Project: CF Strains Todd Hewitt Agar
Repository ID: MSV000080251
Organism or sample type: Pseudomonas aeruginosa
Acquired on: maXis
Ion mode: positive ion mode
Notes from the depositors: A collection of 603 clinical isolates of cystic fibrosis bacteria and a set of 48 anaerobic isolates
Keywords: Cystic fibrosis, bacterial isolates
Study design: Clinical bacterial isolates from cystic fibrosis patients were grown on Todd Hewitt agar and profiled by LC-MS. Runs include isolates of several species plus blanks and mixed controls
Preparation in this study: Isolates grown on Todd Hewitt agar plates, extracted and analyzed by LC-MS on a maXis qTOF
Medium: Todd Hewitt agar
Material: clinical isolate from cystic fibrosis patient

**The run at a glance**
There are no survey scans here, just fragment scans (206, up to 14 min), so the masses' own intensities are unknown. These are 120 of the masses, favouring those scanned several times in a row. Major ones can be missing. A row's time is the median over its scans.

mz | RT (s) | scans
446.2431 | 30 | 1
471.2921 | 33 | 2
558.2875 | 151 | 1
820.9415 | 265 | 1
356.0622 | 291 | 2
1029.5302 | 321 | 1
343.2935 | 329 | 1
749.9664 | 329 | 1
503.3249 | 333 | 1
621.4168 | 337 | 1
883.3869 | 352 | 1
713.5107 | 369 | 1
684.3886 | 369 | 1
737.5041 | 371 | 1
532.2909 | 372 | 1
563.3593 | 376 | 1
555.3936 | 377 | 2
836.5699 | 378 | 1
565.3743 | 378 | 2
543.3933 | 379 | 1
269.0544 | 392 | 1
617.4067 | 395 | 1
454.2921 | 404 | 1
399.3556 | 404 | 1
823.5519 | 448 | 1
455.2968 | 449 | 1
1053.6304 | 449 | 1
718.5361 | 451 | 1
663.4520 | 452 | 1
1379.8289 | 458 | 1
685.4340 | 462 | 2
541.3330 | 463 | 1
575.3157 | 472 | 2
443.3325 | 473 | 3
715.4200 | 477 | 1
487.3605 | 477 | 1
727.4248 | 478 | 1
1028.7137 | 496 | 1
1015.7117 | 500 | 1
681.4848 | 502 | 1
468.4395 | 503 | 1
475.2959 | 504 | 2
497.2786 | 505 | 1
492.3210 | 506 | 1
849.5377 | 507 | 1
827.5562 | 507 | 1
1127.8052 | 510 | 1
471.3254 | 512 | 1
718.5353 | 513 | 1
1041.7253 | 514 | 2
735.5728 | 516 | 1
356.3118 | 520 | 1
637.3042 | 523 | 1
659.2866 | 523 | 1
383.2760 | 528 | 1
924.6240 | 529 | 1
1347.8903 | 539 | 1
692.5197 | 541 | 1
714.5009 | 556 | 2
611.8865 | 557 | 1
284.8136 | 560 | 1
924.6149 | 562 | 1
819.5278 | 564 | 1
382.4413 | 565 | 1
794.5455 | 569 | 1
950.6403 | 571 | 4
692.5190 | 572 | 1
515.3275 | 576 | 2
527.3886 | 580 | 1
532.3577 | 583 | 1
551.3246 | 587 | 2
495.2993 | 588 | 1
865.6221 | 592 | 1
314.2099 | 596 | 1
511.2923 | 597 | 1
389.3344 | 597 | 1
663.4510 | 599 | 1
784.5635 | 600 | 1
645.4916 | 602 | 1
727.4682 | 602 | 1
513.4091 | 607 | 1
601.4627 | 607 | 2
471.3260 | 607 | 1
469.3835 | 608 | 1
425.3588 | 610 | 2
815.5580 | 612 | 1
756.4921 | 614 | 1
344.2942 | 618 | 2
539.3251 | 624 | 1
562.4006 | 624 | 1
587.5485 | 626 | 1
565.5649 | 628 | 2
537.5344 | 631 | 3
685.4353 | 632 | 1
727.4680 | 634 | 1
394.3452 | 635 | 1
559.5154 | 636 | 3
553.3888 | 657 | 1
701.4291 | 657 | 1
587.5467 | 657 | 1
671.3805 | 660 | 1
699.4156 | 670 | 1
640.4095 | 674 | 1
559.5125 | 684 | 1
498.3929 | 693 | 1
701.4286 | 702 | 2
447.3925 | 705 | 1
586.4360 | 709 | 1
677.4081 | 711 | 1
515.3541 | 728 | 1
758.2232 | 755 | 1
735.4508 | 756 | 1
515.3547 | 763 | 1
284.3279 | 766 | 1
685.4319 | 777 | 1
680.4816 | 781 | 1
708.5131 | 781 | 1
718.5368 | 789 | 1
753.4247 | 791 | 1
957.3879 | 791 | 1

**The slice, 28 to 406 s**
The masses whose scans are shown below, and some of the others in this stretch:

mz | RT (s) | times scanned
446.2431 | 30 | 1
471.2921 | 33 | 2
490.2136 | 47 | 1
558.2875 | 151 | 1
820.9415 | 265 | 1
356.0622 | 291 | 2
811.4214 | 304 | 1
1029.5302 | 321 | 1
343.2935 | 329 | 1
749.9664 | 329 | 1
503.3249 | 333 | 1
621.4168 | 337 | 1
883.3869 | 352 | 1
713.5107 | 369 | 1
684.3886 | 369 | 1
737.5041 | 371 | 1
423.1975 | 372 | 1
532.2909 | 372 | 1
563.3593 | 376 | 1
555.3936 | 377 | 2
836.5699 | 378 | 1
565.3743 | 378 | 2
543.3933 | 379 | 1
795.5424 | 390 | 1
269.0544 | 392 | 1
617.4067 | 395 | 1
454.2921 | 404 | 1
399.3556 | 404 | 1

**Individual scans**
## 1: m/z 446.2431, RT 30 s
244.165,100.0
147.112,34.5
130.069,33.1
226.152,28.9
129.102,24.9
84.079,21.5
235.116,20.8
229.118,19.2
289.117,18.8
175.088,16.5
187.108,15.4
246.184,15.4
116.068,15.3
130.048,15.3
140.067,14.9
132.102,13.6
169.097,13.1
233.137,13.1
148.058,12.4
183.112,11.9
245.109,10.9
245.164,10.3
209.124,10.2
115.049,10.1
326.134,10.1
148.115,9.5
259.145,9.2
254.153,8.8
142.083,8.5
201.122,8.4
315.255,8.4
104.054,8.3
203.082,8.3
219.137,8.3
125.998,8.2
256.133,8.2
C19H36N5O5S+; most likely C19H35N5O5S as [M+H]+. No structure assigned. Class: Polypeptides. This scan alone may not settle the call.
Possible structures for C19H35N5O5S [M+H]+ (probability):
  19% CSCCC(N)C(=O)NC(C)C(=O)N1CCCC1C(=O)NC(CCCCN)C(=O)O (in silico)
  81% not listed
Fragment ions:
  m/z 315.255 C16H35N4S+ (C3HNO5 lost)
  m/z 246.184 C16H24NO+
  m/z 245.164 C15H21N2O+
  m/z 245.109 C14H17N2S+
  m/z 244.165 C11H22N3O3+
  m/z 229.118 C10H17N2O4+
  m/z 226.152 C6H20N5O4+
  m/z 219.137 C14H19O2+
  m/z 209.124 C6H17N4O4+
  m/z 203.082 C11H11N2O2+
  m/z 201.122 C9H17N2O3+
  m/z 187.108 C8H15N2O3+
  m/z 183.112 C9H15N2O2+
  m/z 175.088 C7H15N2OS+
  m/z 169.097 C8H13N2O2+
  m/z 147.112 C6H15N2O2+
  m/z 132.102 C6H14NO2+
  m/z 130.069 C6H12NS+
  m/z 129.102 C6H13N2O+
  m/z 115.049 C4H7N2O2+
  m/z 104.054 C4H10NS+
  m/z 84.079 C5H10N+

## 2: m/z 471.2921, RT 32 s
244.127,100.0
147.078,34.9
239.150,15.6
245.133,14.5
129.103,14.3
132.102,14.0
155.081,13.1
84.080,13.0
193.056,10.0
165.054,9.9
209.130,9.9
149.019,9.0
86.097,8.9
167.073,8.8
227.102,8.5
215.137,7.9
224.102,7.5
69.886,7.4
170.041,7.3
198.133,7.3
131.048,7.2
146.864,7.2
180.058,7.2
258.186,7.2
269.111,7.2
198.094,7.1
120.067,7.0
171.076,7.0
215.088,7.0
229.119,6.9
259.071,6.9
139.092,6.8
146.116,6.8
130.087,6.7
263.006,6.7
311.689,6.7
C21H39N6O6+; most likely C21H38N6O6 as [M+H]+. No structure assigned. This scan alone may not settle the call.
Possible structures for C21H38N6O6 [M+H]+ (probability):
  14% CC(C)C(NC(=O)C(N)CCCCN)C(=O)N1CCCC1C(=O)NC(CCC(N)=O)C(=O)O (in silico)
  86% not listed
Fragment ions:
  m/z 269.111 C12H17N2O5+
  m/z 258.186 C17H24NO+
  m/z 224.102 C10H14N3O3+
  m/z 215.088 C6H11N6O3+
  m/z 198.133 C8H16N5O+
  m/z 193.056 C4H9N4O5+
  m/z 171.076 C7H11N2O3+
  m/z 165.054 C9H9O3+
  m/z 155.081 C7H11N2O2+
  m/z 149.019 C3H5N2O5+
  m/z 146.116 C7H16NO2+
  m/z 132.102 C6H14NO2+
  m/z 131.048 C9H7O+
  m/z 130.087 C6H12NO2+
  m/z 129.103 C6H13N2O+
  m/z 86.097 C5H12N+
  m/z 84.080 C5H10N+

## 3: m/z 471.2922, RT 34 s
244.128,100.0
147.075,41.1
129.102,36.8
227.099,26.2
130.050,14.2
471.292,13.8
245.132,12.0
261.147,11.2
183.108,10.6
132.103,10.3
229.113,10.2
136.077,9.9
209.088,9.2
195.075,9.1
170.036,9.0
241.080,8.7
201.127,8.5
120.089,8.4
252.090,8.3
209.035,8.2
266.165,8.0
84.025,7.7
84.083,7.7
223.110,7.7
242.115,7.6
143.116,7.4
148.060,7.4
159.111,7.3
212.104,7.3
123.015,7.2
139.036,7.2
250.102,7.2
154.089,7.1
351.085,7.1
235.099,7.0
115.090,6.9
C21H39N6O6+; most likely C21H38N6O6 as [M+H]+. No structure assigned. This scan alone may not settle the call.
Possible structures for C21H38N6O6 [M+H]+ (probability):
  13% CC(C)C(NC(=O)C(N)CCCCN)C(=O)N1CCCC1C(=O)NC(CCC(N)=O)C(=O)O (in silico)
  87% not listed
Fragment ions:
  m/z 471.292 C21H39N6O6+ precursor
  m/z 261.147 C16H21O3+
  m/z 250.102 C8H16N3O6+
  m/z 244.128 C10H18N3O4+
  m/z 241.080 C10H13N2O5+
  m/z 229.113 C5H17N4O6+
  m/z 227.099 C5H15N4O6+
  m/z 209.088 C5H13N4O5+
  m/z 201.127 C14H17O+
  m/z 195.075 C9H11N2O3+
  m/z 183.108 C4H15N4O4+
  m/z 147.075 C5H11N2O3+
  m/z 130.050 C5H8NO3+
  m/z 129.102 C6H13N2O+

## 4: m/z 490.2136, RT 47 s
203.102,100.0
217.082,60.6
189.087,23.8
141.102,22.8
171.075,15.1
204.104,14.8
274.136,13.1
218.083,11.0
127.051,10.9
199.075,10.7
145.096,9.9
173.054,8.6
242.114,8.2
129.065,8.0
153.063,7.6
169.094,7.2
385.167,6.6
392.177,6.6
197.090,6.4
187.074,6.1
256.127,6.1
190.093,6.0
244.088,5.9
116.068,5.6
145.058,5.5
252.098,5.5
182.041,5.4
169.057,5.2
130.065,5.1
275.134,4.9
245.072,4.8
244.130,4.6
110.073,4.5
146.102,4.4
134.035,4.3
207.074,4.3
Tentative composition C19H32N5O10+.
Fragment ions:
  m/z 392.177 C14H26N5O8+ (C5H6O2 lost)
  m/z 275.134 C10H19N4O5+
  m/z 274.136 C6H20N5O7+
  m/z 256.127 C11H18N3O4+
  m/z 252.098 C11H14N3O4+
  m/z 217.082 C8H13N2O5+
  m/z 203.102 C8H15N2O4+
  m/z 199.075 C13H11O2+
  m/z 189.087 C7H13N2O4+
  m/z 182.041 C3H8N3O6+
  m/z 173.054 C6H9N2O4+
  m/z 145.096 C6H13N2O2+
  m/z 141.102 C7H13N2O+
  m/z 134.035 C6H4N3O+
  m/z 130.065 C9H8N+
  m/z 129.065 C5H9N2O2+

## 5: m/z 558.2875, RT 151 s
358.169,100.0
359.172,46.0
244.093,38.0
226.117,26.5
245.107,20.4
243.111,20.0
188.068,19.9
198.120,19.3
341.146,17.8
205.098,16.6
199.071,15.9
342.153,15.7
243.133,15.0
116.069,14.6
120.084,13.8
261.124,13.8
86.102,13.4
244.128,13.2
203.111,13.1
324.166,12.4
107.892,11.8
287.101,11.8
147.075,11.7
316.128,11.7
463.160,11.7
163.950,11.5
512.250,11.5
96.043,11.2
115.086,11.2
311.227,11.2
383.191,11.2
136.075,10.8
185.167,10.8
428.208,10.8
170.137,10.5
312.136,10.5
C23H40N7O9+; most likely C23H39N7O9 as [M+H]+. No structure assigned. This scan alone may not settle the call.
Possible structures for C23H39N7O9 [M+H]+ (probability):
  12% CC(C)CC(NC(=O)C(N)CO)C(=O)N1CCCC1C(=O)NC(CCC(N)=O)C(=O)NC(CC(N)=O)C(=O)O
  6% CCC(C)C(NC(=O)C(N)CO)C(=O)N1CCCC1C(=O)NC(CCC(N)=O)C(=O)NC(CC(N)=O)C(=O)O (in silico)
  82% not listed
Fragment ions:
  m/z 428.208 C13H30N7O9+ (C10H10 lost)
  m/z 383.191 C17H27N4O6+ (C6H13N3O3 lost)
  m/z 341.146 C14H21N4O6+
  m/z 311.227 C12H31N4O5+
  m/z 261.124 C14H17N2O3+
  m/z 226.117 C10H16N3O3+
  m/z 188.068 C7H6N7+
  m/z 136.075 C8H10NO+
  m/z 116.069 C5H10NO2+
  m/z 115.086 C5H11N2O+
  m/z 96.043 C5H6NO+

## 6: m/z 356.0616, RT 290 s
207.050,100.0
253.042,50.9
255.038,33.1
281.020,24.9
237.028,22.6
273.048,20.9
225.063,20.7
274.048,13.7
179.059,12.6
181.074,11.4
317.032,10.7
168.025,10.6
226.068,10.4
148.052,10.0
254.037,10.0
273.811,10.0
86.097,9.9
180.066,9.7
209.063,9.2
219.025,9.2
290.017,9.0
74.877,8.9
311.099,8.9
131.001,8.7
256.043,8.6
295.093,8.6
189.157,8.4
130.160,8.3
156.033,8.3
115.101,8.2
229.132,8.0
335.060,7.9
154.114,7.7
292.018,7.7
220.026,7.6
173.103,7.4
Low-mass fragments fit 86.097 C5H12N+. Candidate ion formulas, none certain: C11H16N3NaO7P+, score 0.13. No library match.

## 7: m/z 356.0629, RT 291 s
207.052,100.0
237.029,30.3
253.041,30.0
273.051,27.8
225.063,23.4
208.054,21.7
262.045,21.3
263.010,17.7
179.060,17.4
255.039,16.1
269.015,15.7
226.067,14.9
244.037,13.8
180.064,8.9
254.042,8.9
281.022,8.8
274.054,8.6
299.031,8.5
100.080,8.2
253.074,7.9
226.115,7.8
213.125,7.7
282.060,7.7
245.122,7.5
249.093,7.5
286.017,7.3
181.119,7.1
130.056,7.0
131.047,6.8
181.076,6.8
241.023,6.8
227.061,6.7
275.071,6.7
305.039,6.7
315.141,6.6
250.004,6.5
Tentative composition C12H14ClF3N3O4+.
Possible structures for C12H13ClF3N3O4 [M+H]+ (probability):
  50% Fluchloralin, CCCN(CCCl)c1c([N+](=O)[O-])cc(C(F)(F)F)cc1[N+](=O)[O-]
  50% not listed
Fragment ions:
  m/z 286.017 C11H7ClF2N3O2+
  m/z 282.060 C10H12ClF3N3O+ (C2H2O3 lost)
  m/z 273.051 C10H13ClF3O3+ (C2HN3O lost)
  m/z 255.039 C10H11ClF3O2+ (C2H3N3O2 lost)
  m/z 250.004 C7H3F3N3O4+ (C5H11Cl lost)
  m/z 244.037 C10H11ClNO4+ (C2H3F3N2 lost)
  m/z 241.023 C9H9ClF3O2+ (C3H5N3O2 lost)
  m/z 237.029 C10H9ClF3O+ (C2H5N3O3 lost)
  m/z 227.061 C10H9F2N2O2+ (C2H5ClFNO2 lost)
  m/z 226.115 C11H14F2N3+ (CClFO4 lost)
  m/z 207.052 C7H12ClN2O3+ (C5H2F3NO lost)
  m/z 180.064 C9H10NO3+ (C3H4ClF3N2O lost)

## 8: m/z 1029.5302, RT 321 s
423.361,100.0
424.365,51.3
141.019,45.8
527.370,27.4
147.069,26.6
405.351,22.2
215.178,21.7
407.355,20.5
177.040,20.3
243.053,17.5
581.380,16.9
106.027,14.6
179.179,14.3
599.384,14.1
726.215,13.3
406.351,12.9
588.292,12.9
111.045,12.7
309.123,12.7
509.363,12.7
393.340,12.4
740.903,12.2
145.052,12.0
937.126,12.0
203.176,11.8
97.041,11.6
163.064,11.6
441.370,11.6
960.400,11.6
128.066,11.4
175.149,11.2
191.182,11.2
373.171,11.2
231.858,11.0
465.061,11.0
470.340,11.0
[M+H]+ of C51H80O21; a weak lead is 3-(4'O-Malonyl)Rha(1-2)Gal(1-2)GluA-Soyasaponenol B( NMR), CC1OC(OC2C(OC3C(OC4CCC5(C)C(CCC6(C)C5CC=C5C7CC(C)(C)CC(O)C7(C)CCC56C)C4(C)CO)OC(C(=O)O)C(O)C3O)OC(CO)C(O)C2O)C(O)C(O)C1OC(=O)CC(=O)O or something close to it.
Possible structures for C51H80O21 [M+H]+ (probability):
  21% 3-(4'O-Malonyl)Rha(1-2)Gal(1-2)GluA-Soyasaponenol B( NMR), CC1OC(OC2C(OC3C(OC4CCC5(C)C(CCC6(C)C5CC=C5C7CC(C)(C)CC(O)C7(C)CCC56C)C4(C)CO)OC(C(=O)O)C(O)C3O)OC(CO)C(O)C2O)C(O)C(O)C1OC(=O)CC(=O)O
  18% Pisumsaponin I, CC1OC(OC2C(OC3C(OC4CCC5(C)C(CCC6(C)C5CC=C5C7CC(C)(C)CC(OC(=O)CC(=O)O)C7(C)CCC56C)C4(C)CO)OC(C(=O)O)C(O)C3O)OC(CO)C(O)C2O)C(O)C(O)C1O
  61% not listed
Fragment ions:
  m/z 581.380 C36H53O6+
  m/z 441.370 C30H49O2+
  m/z 423.361 C30H47O+
  m/z 405.351 C30H45+
  m/z 373.171 C14H29O11+
  m/z 215.178 C16H23+
  m/z 179.179 C13H23+
  m/z 177.040 C6H9O6+
  m/z 175.149 C13H19+
  m/z 141.019 C6H5O4+
  m/z 111.045 C6H7O2+

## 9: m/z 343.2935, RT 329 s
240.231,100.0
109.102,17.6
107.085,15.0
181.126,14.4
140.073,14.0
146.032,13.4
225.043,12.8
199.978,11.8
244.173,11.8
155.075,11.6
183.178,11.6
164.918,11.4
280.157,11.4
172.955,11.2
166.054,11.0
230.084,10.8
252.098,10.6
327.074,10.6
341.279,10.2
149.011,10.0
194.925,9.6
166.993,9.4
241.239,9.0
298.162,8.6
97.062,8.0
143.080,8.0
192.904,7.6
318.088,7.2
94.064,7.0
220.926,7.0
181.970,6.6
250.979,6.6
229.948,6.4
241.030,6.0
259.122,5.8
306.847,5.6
Tentative composition C19H39N2O3+. Some main peaks are unassigned, so the spectrum may be mixed.

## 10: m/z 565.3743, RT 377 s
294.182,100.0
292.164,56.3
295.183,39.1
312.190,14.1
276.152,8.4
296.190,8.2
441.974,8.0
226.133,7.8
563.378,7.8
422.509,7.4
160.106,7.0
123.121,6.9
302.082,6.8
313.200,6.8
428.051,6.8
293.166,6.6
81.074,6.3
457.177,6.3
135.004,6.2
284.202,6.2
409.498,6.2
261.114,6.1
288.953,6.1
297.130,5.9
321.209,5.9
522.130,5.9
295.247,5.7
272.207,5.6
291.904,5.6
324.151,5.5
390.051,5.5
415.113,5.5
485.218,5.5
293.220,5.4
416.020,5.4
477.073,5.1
Tentative composition C36H50N2NaO2+. Another ion of the same compound would help confirm this.
Fragment ions:
  m/z 312.190 C18H27NNaO2+
  m/z 292.164 C18H23NNaO+
  m/z 284.202 C19H26NO+

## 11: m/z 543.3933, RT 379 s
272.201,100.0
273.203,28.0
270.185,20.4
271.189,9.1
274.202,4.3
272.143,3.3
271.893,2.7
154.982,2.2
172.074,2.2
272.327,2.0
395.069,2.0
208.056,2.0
Tentative composition C36H51N2O2+.
Fragment ions:
  m/z 272.201 C18H26NO+
  m/z 270.185 C18H24NO+

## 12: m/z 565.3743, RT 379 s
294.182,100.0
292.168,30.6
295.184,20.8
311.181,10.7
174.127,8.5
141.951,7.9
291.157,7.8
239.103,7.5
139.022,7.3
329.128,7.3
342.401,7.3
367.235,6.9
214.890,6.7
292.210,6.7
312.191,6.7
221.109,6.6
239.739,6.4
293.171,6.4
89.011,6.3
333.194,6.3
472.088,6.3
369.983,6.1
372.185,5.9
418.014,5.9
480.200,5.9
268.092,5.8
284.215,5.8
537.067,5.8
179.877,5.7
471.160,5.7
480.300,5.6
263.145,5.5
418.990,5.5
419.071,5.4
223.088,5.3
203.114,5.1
Tentative composition C36H50N2NaO2+. Another ion of the same compound would help confirm this.
Fragment ions:
  m/z 312.191 C18H27NNaO2+
  m/z 311.181 C24H23+
  m/z 239.103 C14H16NaO2+
  m/z 203.114 C10H16N2NaO+
  m/z 174.127 C12H16N+
  m/z 89.011 C3H2N2Na+

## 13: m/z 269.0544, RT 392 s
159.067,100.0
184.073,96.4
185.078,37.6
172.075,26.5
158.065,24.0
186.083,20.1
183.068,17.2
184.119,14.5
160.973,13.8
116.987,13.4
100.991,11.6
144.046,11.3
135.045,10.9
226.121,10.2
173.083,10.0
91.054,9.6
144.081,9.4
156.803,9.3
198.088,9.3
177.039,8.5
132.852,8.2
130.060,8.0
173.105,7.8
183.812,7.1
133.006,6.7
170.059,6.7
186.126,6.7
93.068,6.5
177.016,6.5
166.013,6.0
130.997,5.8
Low-mass fragments fit 144.081 C10H10N+, 91.054 C7H7+. No confident formula. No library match.

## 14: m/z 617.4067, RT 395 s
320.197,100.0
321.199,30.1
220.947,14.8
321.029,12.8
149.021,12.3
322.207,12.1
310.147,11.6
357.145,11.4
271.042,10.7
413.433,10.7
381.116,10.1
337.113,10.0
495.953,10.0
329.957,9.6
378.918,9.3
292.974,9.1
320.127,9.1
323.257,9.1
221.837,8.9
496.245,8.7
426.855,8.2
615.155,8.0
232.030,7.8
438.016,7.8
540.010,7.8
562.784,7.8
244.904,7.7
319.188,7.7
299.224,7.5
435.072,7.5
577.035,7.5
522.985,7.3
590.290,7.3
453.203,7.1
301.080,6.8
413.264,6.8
[2M+Na]+ of C20H27NO; a weak lead is CCCCCCCCC=CCc1cc(=O)c2ccccc2[nH]1 or something close to it. Class: Quinolines and derivatives. Another ion of the same compound would help confirm this.

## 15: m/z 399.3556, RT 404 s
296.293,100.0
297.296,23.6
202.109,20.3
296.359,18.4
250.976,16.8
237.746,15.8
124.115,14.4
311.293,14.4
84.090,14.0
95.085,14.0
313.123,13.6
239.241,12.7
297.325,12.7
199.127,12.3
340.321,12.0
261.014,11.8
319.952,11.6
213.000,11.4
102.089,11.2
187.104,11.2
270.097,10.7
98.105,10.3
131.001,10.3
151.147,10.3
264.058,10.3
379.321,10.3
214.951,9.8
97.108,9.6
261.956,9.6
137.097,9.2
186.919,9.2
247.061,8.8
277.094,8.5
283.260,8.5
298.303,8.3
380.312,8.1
Tentative composition C23H47N2O3+. Some main peaks are unassigned, so the spectrum may be mixed.

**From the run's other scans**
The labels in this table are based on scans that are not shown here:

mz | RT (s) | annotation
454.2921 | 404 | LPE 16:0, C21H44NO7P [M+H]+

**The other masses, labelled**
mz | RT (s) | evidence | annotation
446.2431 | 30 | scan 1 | probably C19H35N5O5S [M+H]+
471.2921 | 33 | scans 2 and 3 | probably C21H38N6O6 [M+H]+
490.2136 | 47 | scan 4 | tentatively C19H32N5O10+
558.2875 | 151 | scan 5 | probably C23H39N7O9 [M+H]+
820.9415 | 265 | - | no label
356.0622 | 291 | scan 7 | tentatively C12H14ClF3N3O4+
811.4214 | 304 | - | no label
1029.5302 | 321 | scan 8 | tentatively 3-(4'O-Malonyl)Rha(1-2)Gal(1-2)GluA-Soyasaponenol B( NMR) or an isomer, C51H80O21 [M+H]+
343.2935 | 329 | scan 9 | tentatively C19H39N2O3+ (the spectrum may be mixed)
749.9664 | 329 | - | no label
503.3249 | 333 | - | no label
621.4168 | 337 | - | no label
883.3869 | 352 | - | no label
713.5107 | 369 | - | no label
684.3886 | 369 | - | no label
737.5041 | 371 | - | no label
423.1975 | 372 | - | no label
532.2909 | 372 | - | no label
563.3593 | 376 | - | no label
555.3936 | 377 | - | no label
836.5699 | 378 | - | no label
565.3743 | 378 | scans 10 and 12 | tentatively C36H50N2NaO2+
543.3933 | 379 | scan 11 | tentatively C36H51N2O2+
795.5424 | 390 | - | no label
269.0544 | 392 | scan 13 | no label
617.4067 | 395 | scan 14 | tentatively CCCCCCCCC=CCc1cc(=O)c2ccccc2[nH]1 or an isomer, C20H27NO [2M+Na]+
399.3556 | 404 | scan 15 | tentatively C23H47N2O3+ (the spectrum may be mixed)